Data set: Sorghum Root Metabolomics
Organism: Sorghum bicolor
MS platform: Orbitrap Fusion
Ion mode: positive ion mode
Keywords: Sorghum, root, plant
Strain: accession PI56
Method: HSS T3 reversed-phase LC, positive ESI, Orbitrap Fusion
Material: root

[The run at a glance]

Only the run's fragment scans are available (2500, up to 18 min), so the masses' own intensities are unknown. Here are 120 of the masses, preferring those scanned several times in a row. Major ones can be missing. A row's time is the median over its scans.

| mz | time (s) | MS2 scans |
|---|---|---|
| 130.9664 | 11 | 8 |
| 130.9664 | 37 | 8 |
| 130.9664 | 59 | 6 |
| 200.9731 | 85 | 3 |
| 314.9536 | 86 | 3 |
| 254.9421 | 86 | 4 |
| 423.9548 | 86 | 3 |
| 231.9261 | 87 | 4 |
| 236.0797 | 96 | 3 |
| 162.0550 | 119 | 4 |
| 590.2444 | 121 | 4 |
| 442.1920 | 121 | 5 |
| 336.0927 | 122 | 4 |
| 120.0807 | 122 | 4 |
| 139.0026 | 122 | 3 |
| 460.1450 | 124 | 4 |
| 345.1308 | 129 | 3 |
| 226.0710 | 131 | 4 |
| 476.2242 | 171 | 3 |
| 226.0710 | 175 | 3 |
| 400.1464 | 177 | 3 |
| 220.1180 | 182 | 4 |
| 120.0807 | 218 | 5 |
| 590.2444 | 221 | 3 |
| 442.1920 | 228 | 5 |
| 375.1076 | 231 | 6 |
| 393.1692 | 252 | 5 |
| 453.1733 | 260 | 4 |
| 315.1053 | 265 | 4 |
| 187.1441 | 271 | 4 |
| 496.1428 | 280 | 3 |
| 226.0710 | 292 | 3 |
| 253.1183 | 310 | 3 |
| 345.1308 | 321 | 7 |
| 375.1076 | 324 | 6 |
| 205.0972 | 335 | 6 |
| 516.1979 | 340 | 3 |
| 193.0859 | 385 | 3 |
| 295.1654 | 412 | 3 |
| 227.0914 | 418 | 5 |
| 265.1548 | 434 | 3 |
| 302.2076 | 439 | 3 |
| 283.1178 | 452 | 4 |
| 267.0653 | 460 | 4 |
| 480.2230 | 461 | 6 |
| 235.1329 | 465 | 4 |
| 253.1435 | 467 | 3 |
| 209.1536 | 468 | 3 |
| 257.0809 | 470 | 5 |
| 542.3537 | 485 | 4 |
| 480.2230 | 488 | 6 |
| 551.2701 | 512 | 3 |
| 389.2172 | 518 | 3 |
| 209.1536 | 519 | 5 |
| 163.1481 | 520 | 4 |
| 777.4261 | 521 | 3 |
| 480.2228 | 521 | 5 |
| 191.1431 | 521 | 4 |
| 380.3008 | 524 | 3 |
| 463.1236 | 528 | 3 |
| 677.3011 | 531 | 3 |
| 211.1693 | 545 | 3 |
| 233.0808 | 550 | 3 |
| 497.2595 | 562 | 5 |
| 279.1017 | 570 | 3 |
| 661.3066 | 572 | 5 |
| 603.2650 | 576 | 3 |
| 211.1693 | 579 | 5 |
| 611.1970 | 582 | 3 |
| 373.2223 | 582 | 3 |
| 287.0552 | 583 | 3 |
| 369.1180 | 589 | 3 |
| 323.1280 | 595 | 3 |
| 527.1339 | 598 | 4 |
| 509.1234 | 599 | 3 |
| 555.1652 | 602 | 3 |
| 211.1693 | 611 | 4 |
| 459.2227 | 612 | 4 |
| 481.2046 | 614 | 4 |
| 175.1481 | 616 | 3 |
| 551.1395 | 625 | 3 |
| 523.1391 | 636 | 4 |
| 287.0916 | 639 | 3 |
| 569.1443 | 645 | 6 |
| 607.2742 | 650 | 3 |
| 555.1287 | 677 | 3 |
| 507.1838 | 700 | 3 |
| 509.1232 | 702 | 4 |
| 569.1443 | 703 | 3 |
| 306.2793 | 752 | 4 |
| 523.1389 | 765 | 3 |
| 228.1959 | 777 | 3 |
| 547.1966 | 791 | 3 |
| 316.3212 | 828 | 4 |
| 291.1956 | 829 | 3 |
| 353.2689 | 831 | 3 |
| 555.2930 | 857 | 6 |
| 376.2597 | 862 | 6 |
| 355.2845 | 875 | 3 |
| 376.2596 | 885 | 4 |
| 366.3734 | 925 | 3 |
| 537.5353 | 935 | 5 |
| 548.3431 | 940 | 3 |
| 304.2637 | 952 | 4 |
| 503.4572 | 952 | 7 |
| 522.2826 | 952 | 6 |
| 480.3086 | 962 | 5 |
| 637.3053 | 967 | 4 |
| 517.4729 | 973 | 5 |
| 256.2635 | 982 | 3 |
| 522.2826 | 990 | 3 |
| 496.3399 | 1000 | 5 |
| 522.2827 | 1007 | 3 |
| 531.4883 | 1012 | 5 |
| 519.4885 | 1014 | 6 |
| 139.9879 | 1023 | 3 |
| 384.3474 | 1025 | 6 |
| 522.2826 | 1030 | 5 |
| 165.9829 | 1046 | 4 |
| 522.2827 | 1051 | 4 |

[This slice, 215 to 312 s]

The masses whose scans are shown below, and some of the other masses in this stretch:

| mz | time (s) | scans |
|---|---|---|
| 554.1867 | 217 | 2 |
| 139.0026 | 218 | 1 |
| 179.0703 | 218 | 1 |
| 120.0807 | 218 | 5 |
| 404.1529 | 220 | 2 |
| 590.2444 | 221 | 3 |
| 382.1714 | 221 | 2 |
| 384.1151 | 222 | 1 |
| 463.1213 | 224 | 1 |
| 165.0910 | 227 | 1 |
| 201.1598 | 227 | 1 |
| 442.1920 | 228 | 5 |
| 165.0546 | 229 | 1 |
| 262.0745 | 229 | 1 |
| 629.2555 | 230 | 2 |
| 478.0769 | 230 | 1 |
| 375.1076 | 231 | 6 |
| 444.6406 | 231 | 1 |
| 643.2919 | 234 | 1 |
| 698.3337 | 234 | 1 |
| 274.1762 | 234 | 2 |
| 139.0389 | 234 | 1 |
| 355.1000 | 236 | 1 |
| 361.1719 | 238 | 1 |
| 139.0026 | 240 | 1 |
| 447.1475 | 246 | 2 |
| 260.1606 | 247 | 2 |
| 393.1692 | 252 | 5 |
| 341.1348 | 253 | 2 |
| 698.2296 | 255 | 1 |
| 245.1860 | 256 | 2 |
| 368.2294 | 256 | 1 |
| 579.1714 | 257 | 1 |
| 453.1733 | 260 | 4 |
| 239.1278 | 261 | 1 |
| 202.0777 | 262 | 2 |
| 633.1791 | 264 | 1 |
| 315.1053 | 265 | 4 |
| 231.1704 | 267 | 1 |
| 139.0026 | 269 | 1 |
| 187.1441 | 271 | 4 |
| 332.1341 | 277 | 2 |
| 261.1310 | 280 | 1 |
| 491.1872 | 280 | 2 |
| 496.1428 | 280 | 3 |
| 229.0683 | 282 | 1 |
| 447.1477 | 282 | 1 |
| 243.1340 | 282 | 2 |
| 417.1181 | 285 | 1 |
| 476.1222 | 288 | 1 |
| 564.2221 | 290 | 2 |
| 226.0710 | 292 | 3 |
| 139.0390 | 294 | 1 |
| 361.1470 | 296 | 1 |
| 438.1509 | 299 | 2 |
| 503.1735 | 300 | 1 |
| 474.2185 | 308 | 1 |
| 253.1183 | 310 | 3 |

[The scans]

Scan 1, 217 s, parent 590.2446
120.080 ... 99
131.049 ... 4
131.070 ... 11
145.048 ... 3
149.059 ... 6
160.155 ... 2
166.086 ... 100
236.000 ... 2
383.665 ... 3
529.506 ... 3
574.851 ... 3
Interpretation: The ion is C26H40NO14+. Likely class: Carboxylic acids and derivatives.
Fragment ions: 120.080 = C8H10N+; 131.049 = C9H7O+; 131.070 = C6H11O3+; 149.059 = C9H9O2+; 166.086 = C9H12NO2+

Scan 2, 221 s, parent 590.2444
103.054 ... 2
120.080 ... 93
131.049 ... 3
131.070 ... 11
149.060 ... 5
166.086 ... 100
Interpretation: The ion is C26H40NO14+. Likely class: Carboxylic acids and derivatives.
Fragment ions: 120.080 = C8H10N+; 131.070 = C6H11O3+; 149.060 = C9H9O2+; 166.086 = C9H12NO2+

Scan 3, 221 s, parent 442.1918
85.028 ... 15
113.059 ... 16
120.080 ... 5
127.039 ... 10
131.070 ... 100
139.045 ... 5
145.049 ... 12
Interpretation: The ion is C17H32NO12+.
Fragment ions: 85.028 = C4H5O2+; 113.059 = C6H9O2+; 127.039 = C6H7O3+; 131.070 = C6H11O3+; 145.049 = C6H9O4+

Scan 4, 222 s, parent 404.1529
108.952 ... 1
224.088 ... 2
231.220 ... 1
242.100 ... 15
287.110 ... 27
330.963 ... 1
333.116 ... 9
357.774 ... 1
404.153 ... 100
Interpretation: Ion C15H27NNaO10+, likely [M+Na]+ of C15H27NO10; structure open.
Fragment ions: 224.088 = C9H15NNaO4+ loss of C6H12O6; 242.100 = C9H17NNaO5+ loss of C6H10O5; 287.110 = C11H20NaO7+ loss of C4H7NO3; 404.153 = C15H27NNaO10+ precursor
Possible structures for C15H27NO10 [M+Na]+ (probability): CC(C)(COC1OC(CO)C(O)C(O)C1O)C(O)C(=O)NCCC(=O)O, p=0.19; other, p=0.81

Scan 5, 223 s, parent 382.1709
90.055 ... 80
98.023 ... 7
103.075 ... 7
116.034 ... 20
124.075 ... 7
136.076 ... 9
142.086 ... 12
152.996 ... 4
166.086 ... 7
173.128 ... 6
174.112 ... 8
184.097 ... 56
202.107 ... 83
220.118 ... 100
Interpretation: Appears at about the same time as scan 4, and together they fit one molecule, C15H27NO10, as [M+Na]+ there and [M+H]+ here. So this ion is probably C15H28NO10+.
Fragment ions: 90.055 = C3H8NO2+; 98.023 = C4H4NO2+; 103.075 = C5H11O2+; 116.034 = C4H6NO3+; 124.075 = C7H10NO+; 136.076 = C8H10NO+; 142.086 = C7H12NO2+; 166.086 = C9H12NO2+; 174.112 = C8H16NO3+; 184.097 = C9H14NO3+ loss of C6H14O7; 202.107 = C9H16NO4+ loss of C6H12O6; 220.118 = C9H18NO5+ loss of C6H10O5

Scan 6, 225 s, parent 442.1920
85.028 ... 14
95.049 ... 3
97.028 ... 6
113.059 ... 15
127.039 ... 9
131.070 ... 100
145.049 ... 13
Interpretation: Ion C17H32NO12+, likely [M+NH4]+ of C17H28O12; structure open.
Fragment ions: 85.028 = C4H5O2+; 97.028 = C5H5O2+; 113.059 = C6H9O2+; 127.039 = C6H7O3+; 131.070 = C6H11O3+; 145.049 = C6H9O4+

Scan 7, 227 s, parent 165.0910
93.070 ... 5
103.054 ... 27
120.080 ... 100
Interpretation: By mass alone: 120.080 C8H10N+, 103.054 C8H7+, 93.070 C7H9+. Often a marker: 120.080 (phenylalanine immonium); isomers are possible.

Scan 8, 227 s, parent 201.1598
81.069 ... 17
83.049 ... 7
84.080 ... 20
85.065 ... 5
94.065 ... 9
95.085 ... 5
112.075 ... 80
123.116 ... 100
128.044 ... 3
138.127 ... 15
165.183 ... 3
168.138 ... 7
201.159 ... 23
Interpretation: The ion is C10H21N2O2+.
Fragment ions: 81.069 = C6H9+ loss of C4H12N2O2; 83.049 = C5H7O+ loss of C5H14N2O; 84.080 = C5H10N+ loss of C5H11NO2; 85.065 = C5H9O+ loss of C5H12N2O; 94.065 = C6H8N+; 95.085 = C7H11+ loss of C3H10N2O2; 112.075 = C6H10NO+ loss of C4H11NO; 123.116 = C9H15+ loss of CH6N2O2; 138.127 = C9H16N+ loss of CH5NO2; 201.159 = C10H21N2O2+ precursor

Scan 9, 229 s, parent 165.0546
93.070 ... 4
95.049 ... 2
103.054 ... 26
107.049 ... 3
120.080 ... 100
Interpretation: By mass alone: 103.054 C8H7+.

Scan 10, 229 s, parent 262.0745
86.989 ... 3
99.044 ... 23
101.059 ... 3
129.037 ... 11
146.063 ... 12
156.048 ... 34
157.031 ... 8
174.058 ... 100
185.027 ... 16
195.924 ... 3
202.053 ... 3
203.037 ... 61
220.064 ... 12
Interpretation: Ion C10H16NO5S+, likely [M+H]+ of C10H15NO5S; structure open.
Fragment ions: 99.044 = C5H7O2+ loss of C5H9NO3S; 129.037 = C6H9OS+ loss of C4H7NO4; 146.063 = C6H12NOS+ loss of C4H4O4; 156.048 = C7H10NOS+ loss of C3H6O4; 157.031 = C7H9O2S+ loss of C3H7NO3; 174.058 = C7H12NO2S+ loss of C3H4O3; 185.027 = C8H9O3S+ loss of C2H7NO2; 203.037 = C8H11O4S+ loss of C2H5NO; 220.064 = C8H14NO4S+ loss of C2H2O

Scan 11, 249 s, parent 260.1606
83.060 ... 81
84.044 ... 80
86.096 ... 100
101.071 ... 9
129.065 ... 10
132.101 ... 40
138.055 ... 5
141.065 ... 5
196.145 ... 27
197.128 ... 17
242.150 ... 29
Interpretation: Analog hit: gamma-Glutamylleucine | CC(C)CC(NC(=O)CCC(N)C(=O)O)C(=O)O | [M+H]+ | delta -0.9840 | +HN -O. So [M+H]+ of C11H21N3O4. The scaffold is a hypothesis.
Fragment ions: 83.060 = C4H7N2+ loss of C7H15NO4; 84.044 = C4H6NO+ loss of C7H16N2O3; 86.096 = C5H12N+ loss of C6H10N2O4; 129.065 = C5H9N2O2+ loss of C6H13NO2; 132.101 = C6H14NO2+ loss of C5H8N2O2; 141.065 = C6H9N2O2+ loss of C5H13NO2; 196.145 = C10H18N3O+ loss of CH2O2 + H2O; 197.128 = C10H17N2O2+ loss of CH5NO2

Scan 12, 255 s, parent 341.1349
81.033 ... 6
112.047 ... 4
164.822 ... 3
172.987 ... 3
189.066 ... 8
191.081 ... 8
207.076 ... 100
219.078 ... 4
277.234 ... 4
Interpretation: Ion C15H21N2O7+, likely [M+H]+ of C15H20N2O7; structure open. Likely class: Diazanaphthalenes.
Fragment ions: 81.033 = C5H5O+; 189.066 = C10H9N2O2+ loss of C5H12O5; 191.081 = C10H11N2O2+ loss of C5H10O5; 207.076 = C10H11N2O3+ loss of C5H10O4
Possible structures for C15H20N2O7 [M+H]+ (probability): Cc1cc2[nH]c(=O)c(=O)n(CC(O)C(O)C(O)CO)c2cc1CO (in silico), p=0.14; Cc1cc2c(cc1CO)[nH]c(=O)c(=O)n2CC(O)C(O)C(O)CO (in silico), p=0.03; other, p=0.83

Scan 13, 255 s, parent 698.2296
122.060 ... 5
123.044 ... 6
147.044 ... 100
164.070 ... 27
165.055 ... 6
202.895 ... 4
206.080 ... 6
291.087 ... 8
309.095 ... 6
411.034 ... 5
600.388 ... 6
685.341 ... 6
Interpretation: Tentative composition C31H40NO17+.
Fragment ions: 123.044 = C7H7O2+; 147.044 = C9H7O2+; 164.070 = C9H10NO2+; 165.055 = C9H9O3+; 206.080 = C11H12NO3+; 309.095 = C15H17O7+

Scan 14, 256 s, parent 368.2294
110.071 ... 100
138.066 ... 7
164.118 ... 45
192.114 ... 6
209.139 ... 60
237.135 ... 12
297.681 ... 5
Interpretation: Ion C17H30N5O4+, likely [M+H]+ of C17H29N5O4; structure open.
Fragment ions: 110.071 = C5H8N3+; 138.066 = C6H8N3O+; 164.118 = C9H14N3+; 209.139 = C10H17N4O+ loss of C7H13NO3; 237.135 = C13H19NO3+•
Possible structures for C17H29N5O4 [M+H]+ (probability): CCC(C)C(NC(=O)C(NC(=O)C(N)Cc1cnc[nH]1)C(C)C)C(=O)O, p=0.17; CC(C)CC(NC(=O)C(NC(=O)C(N)Cc1cnc[nH]1)C(C)C)C(=O)O, p=0.06; other, p=0.77

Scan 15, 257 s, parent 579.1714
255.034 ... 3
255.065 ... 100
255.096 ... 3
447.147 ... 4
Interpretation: Tentative composition C27H31O14+.
Fragment ions: 255.065 = C15H11O4+
Possible structures for C27H30O14 [M+H]+ (probability): O=c1c(-c2ccc(O)cc2)coc2cc(OC3OC(CO)C(OC4OC(CO)C(O)C(O)C4O)C(O)C3O)ccc12, p=0.12; other, p=0.88

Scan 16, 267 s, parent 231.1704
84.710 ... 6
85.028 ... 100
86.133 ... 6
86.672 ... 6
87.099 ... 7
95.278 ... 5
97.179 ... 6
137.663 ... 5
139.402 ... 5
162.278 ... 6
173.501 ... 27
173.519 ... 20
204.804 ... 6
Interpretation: Ion C11H23N2O3+, likely [M+H]+ of C11H22N2O3; structure open.
Fragment ions: 85.028 = C4H5O2+ loss of C7H18N2O
Possible structures for C11H22N2O3 [M+H]+ (probability): 3-butanamido-4-(trimethylammonio)butanoate, CCCC(=O)NC(CC(=O)[O-])C[N+](C)(C)C, p=0.24; other, p=0.76

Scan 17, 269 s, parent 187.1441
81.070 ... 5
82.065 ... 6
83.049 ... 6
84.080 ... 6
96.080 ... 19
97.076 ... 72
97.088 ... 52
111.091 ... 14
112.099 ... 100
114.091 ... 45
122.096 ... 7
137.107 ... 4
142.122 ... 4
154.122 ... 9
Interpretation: Ion C9H19N2O2+, likely [M+H]+ of C9H18N2O2; structure open.
Fragment ions: 81.070 = C6H9+ loss of C3H10N2O2; 82.065 = C5H8N+ loss of C4H11NO2; 83.049 = C5H7O+ loss of C4H12N2O; 84.080 = C5H10N+ loss of C4H9NO2; 96.080 = C6H10N+ loss of C3H9NO2; 97.076 = C5H9N2+ loss of C4H10O2; 111.091 = C6H11N2+ loss of C3H8O2; 114.091 = C6H12NO+ loss of C3H7NO; 122.096 = C8H12N+; 137.107 = C8H13N2+; 142.122 = C8H16NO+ loss of CH3NO

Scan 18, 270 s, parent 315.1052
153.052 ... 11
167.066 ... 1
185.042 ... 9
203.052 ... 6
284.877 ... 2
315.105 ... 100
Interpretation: Ion C12H20NaO8+, likely [M+Na]+ of C12H20O8; structure open.
Fragment ions: 153.052 = C6H10NaO3+ loss of C6H10O5; 185.042 = C6H10NaO5+ loss of C6H10O3; 203.052 = C6H12NaO6+ loss of C6H8O2; 315.105 = C12H20NaO8+ precursor

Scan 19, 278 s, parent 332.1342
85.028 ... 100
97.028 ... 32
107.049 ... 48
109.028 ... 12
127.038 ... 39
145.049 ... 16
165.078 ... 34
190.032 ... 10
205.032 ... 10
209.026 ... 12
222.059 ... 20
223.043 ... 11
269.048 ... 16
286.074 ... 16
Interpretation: The ion is C14H22NO8+.
Fragment ions: 85.028 = C4H5O2+; 97.028 = C5H5O2+; 107.049 = C7H7O+; 109.028 = C6H5O2+; 127.038 = C6H7O3+; 145.049 = C6H9O4+ loss of C8H13NO4; 165.078 = C9H11NO2+•

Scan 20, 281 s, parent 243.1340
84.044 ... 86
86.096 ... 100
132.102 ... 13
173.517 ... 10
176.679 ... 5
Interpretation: The ion is C11H19N2O4+.
Fragment ions: 84.044 = C4H6NO+ loss of C7H13NO3; 86.096 = C5H12N+ loss of C6H7NO4; 132.102 = C6H14NO2+ loss of C5H5NO2

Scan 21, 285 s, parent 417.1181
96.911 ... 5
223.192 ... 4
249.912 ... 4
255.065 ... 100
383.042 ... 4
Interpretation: Tentatively Daidzin, O=c1c(-c2ccc(O)cc2)coc2cc(OC3OC(CO)C(O)C(O)C3O)ccc12 or a related isomer (C21H20O9, [M+H]+).
Fragment ions: 255.065 = C15H11O4+ loss of C6H10O5
Possible structures for C21H20O9 [M+H]+ (probability): Daidzin, O=c1c(-c2ccc(O)cc2)coc2cc(OC3OC(CO)C(O)C(O)C3O)ccc12, p=0.34; other, p=0.66

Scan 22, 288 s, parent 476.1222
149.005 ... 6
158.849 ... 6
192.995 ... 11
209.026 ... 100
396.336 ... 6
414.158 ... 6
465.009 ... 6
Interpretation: Formula candidates: C19H26NO11S+, score 0.72. If C19H26NO11S+: assigned product ions: 209.026 C10H9O3S+, 192.995 C9H5O3S+, 149.005 C8H5OS+.

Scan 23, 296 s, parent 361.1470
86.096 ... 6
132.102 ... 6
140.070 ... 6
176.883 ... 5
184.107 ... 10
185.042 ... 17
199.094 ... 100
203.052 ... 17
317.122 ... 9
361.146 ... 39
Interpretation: Tentative composition C14H26NaO9+.
Fragment ions: 185.042 = C6H10NaO5+ loss of C8H16O4; 199.094 = C8H16NaO4+ loss of C6H10O5; 203.052 = C6H12NaO6+ loss of C8H14O3; 361.146 = C14H26NaO9+ precursor

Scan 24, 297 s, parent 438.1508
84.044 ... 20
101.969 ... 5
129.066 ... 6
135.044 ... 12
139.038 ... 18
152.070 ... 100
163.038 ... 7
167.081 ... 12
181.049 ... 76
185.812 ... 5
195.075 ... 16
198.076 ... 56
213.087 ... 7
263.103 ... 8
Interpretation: The ion is C19H24N3O9+.
Fragment ions: 84.044 = C4H6NO+; 129.066 = C5H9N2O2+; 135.044 = C8H7O2+; 139.038 = C7H7O3+; 152.070 = C8H10NO2+; 163.038 = C9H7O3+; 167.081 = C8H11N2O2+; 181.049 = C9H9O4+; 195.075 = C9H11N2O3+; 198.076 = C9H12NO4+; 213.087 = C9H13N2O4+

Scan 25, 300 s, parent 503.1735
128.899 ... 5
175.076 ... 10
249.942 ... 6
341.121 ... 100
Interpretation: Tentative composition C20H32NaO13+.

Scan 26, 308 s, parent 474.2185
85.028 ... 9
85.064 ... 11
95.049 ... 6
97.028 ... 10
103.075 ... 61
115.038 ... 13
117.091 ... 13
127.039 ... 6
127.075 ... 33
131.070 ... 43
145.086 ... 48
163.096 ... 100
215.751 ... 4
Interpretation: Ion C18H36NO13+, likely [M+NH4]+ of C18H32O13; structure open.
Fragment ions: 85.028 = C4H5O2+; 85.064 = C5H9O+; 95.049 = C6H7O+; 97.028 = C5H5O2+; 103.075 = C5H11O2+; 115.038 = C5H7O3+; 117.091 = C6H13O2+; 127.039 = C6H7O3+; 127.075 = C7H11O2+; 131.070 = C6H11O3+; 145.086 = C7H13O3+; 163.096 = C7H15O4+

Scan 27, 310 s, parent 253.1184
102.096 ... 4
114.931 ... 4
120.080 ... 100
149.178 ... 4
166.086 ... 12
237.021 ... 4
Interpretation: Ion C12H17N2O4+, likely [M+H]+ of C12H16N2O4; structure open.
Fragment ions: 120.080 = C8H10N+ loss of C4H7NO4; 166.086 = C9H12NO2+ loss of C3H5NO2
Possible structures for C12H16N2O4 [M+H]+ (probability): Ser-phe, NC(CO)C(=O)NC(Cc1ccccc1)C(=O)O, p=0.23; H-Phe-Ser-OH, NC(Cc1ccccc1)C(=O)NC(CO)C(=O)O, p=0.07; other, p=0.70

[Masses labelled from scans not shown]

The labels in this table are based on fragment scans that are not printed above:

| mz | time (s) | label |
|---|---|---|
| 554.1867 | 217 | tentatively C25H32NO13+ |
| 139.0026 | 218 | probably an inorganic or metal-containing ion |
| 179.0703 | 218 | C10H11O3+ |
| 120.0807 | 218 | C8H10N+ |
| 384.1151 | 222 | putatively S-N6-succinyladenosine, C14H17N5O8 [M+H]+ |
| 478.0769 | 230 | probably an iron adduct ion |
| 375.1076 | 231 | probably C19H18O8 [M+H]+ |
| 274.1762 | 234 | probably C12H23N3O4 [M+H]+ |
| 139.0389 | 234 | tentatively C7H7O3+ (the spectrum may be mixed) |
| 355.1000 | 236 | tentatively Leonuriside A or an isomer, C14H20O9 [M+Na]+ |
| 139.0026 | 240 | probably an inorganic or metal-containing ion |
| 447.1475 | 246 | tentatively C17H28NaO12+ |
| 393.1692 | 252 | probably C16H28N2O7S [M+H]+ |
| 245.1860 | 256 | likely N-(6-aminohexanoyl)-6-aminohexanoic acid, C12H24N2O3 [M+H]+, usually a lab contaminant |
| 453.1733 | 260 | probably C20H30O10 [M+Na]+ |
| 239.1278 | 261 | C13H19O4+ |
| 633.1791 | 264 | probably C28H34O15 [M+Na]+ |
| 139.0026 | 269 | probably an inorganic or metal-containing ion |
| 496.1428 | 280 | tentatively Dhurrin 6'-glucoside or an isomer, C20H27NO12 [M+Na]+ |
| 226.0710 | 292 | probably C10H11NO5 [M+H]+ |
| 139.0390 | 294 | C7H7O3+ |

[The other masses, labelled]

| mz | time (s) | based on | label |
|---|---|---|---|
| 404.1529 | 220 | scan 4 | probably C15H27NO10 [M+Na]+ |
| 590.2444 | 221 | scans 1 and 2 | C26H40NO14+ |
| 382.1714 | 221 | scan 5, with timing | probably [M+H]+ of the molecule that gives 404.1529 (C15H27NO10) |
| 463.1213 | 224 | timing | probably [M+K]+ of the molecule that gives 442.1920 (C17H28O12) |
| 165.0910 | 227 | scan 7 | unassigned |
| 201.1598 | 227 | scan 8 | C10H21N2O2+ |
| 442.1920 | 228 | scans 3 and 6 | probably C17H28O12 [M+NH4]+ |
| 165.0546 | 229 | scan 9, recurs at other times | unassigned (perhaps background, or a peak's tail) |
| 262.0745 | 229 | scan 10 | probably C10H15NO5S [M+H]+ |
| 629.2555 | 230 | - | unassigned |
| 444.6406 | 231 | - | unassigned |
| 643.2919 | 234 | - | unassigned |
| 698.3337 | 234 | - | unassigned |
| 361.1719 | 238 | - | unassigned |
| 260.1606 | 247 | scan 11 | probably C11H21N3O4 [M+H]+ |
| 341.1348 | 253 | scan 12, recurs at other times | probably C15H20N2O7 [M+H]+ (perhaps background, or a peak's tail) |
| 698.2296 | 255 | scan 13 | tentatively C31H40NO17+ |
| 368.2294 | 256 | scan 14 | probably C17H29N5O4 [M+H]+ |
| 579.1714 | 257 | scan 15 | tentatively C27H31O14+ |
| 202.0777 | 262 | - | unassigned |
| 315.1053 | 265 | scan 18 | probably C12H20O8 [M+Na]+ |
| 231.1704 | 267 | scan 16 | probably C11H22N2O3 [M+H]+ |
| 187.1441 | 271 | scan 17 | probably C9H18N2O2 [M+H]+ |
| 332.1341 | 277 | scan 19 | C14H22NO8+ |
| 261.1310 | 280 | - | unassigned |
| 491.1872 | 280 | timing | probably [M+NH4]+ of the molecule that gives 496.1428 (tentatively Dhurrin 6'-glucoside or an isomer) |
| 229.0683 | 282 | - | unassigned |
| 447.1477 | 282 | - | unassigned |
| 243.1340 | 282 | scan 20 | C11H19N2O4+ |
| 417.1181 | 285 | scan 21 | tentatively Daidzin or an isomer, C21H20O9 [M+H]+ |
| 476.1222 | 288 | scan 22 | unassigned |
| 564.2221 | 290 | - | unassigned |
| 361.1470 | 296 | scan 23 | tentatively C14H26NaO9+ |
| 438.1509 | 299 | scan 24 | C19H24N3O9+ |
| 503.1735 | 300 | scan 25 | tentatively C20H32NaO13+ |
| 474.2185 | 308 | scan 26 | probably C18H32O13 [M+NH4]+ |
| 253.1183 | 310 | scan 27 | probably C12H16N2O4 [M+H]+ |

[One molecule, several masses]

- At 220 s, 2 masses probably come from one molecule, C15H27NO10: 404.1529 [M+Na]+ and 382.1714 [M+H]+.
- At 228 s, 2 masses probably come from one molecule, C17H28O12: 442.1920 [M+NH4]+ and 463.1213 [M+K]+.
- At 280 s, 2 masses probably come from one molecule, tentatively Dhurrin 6'-glucoside or an isomer (C20H27NO12): 496.1428 [M+Na]+ and 491.1872 [M+NH4]+.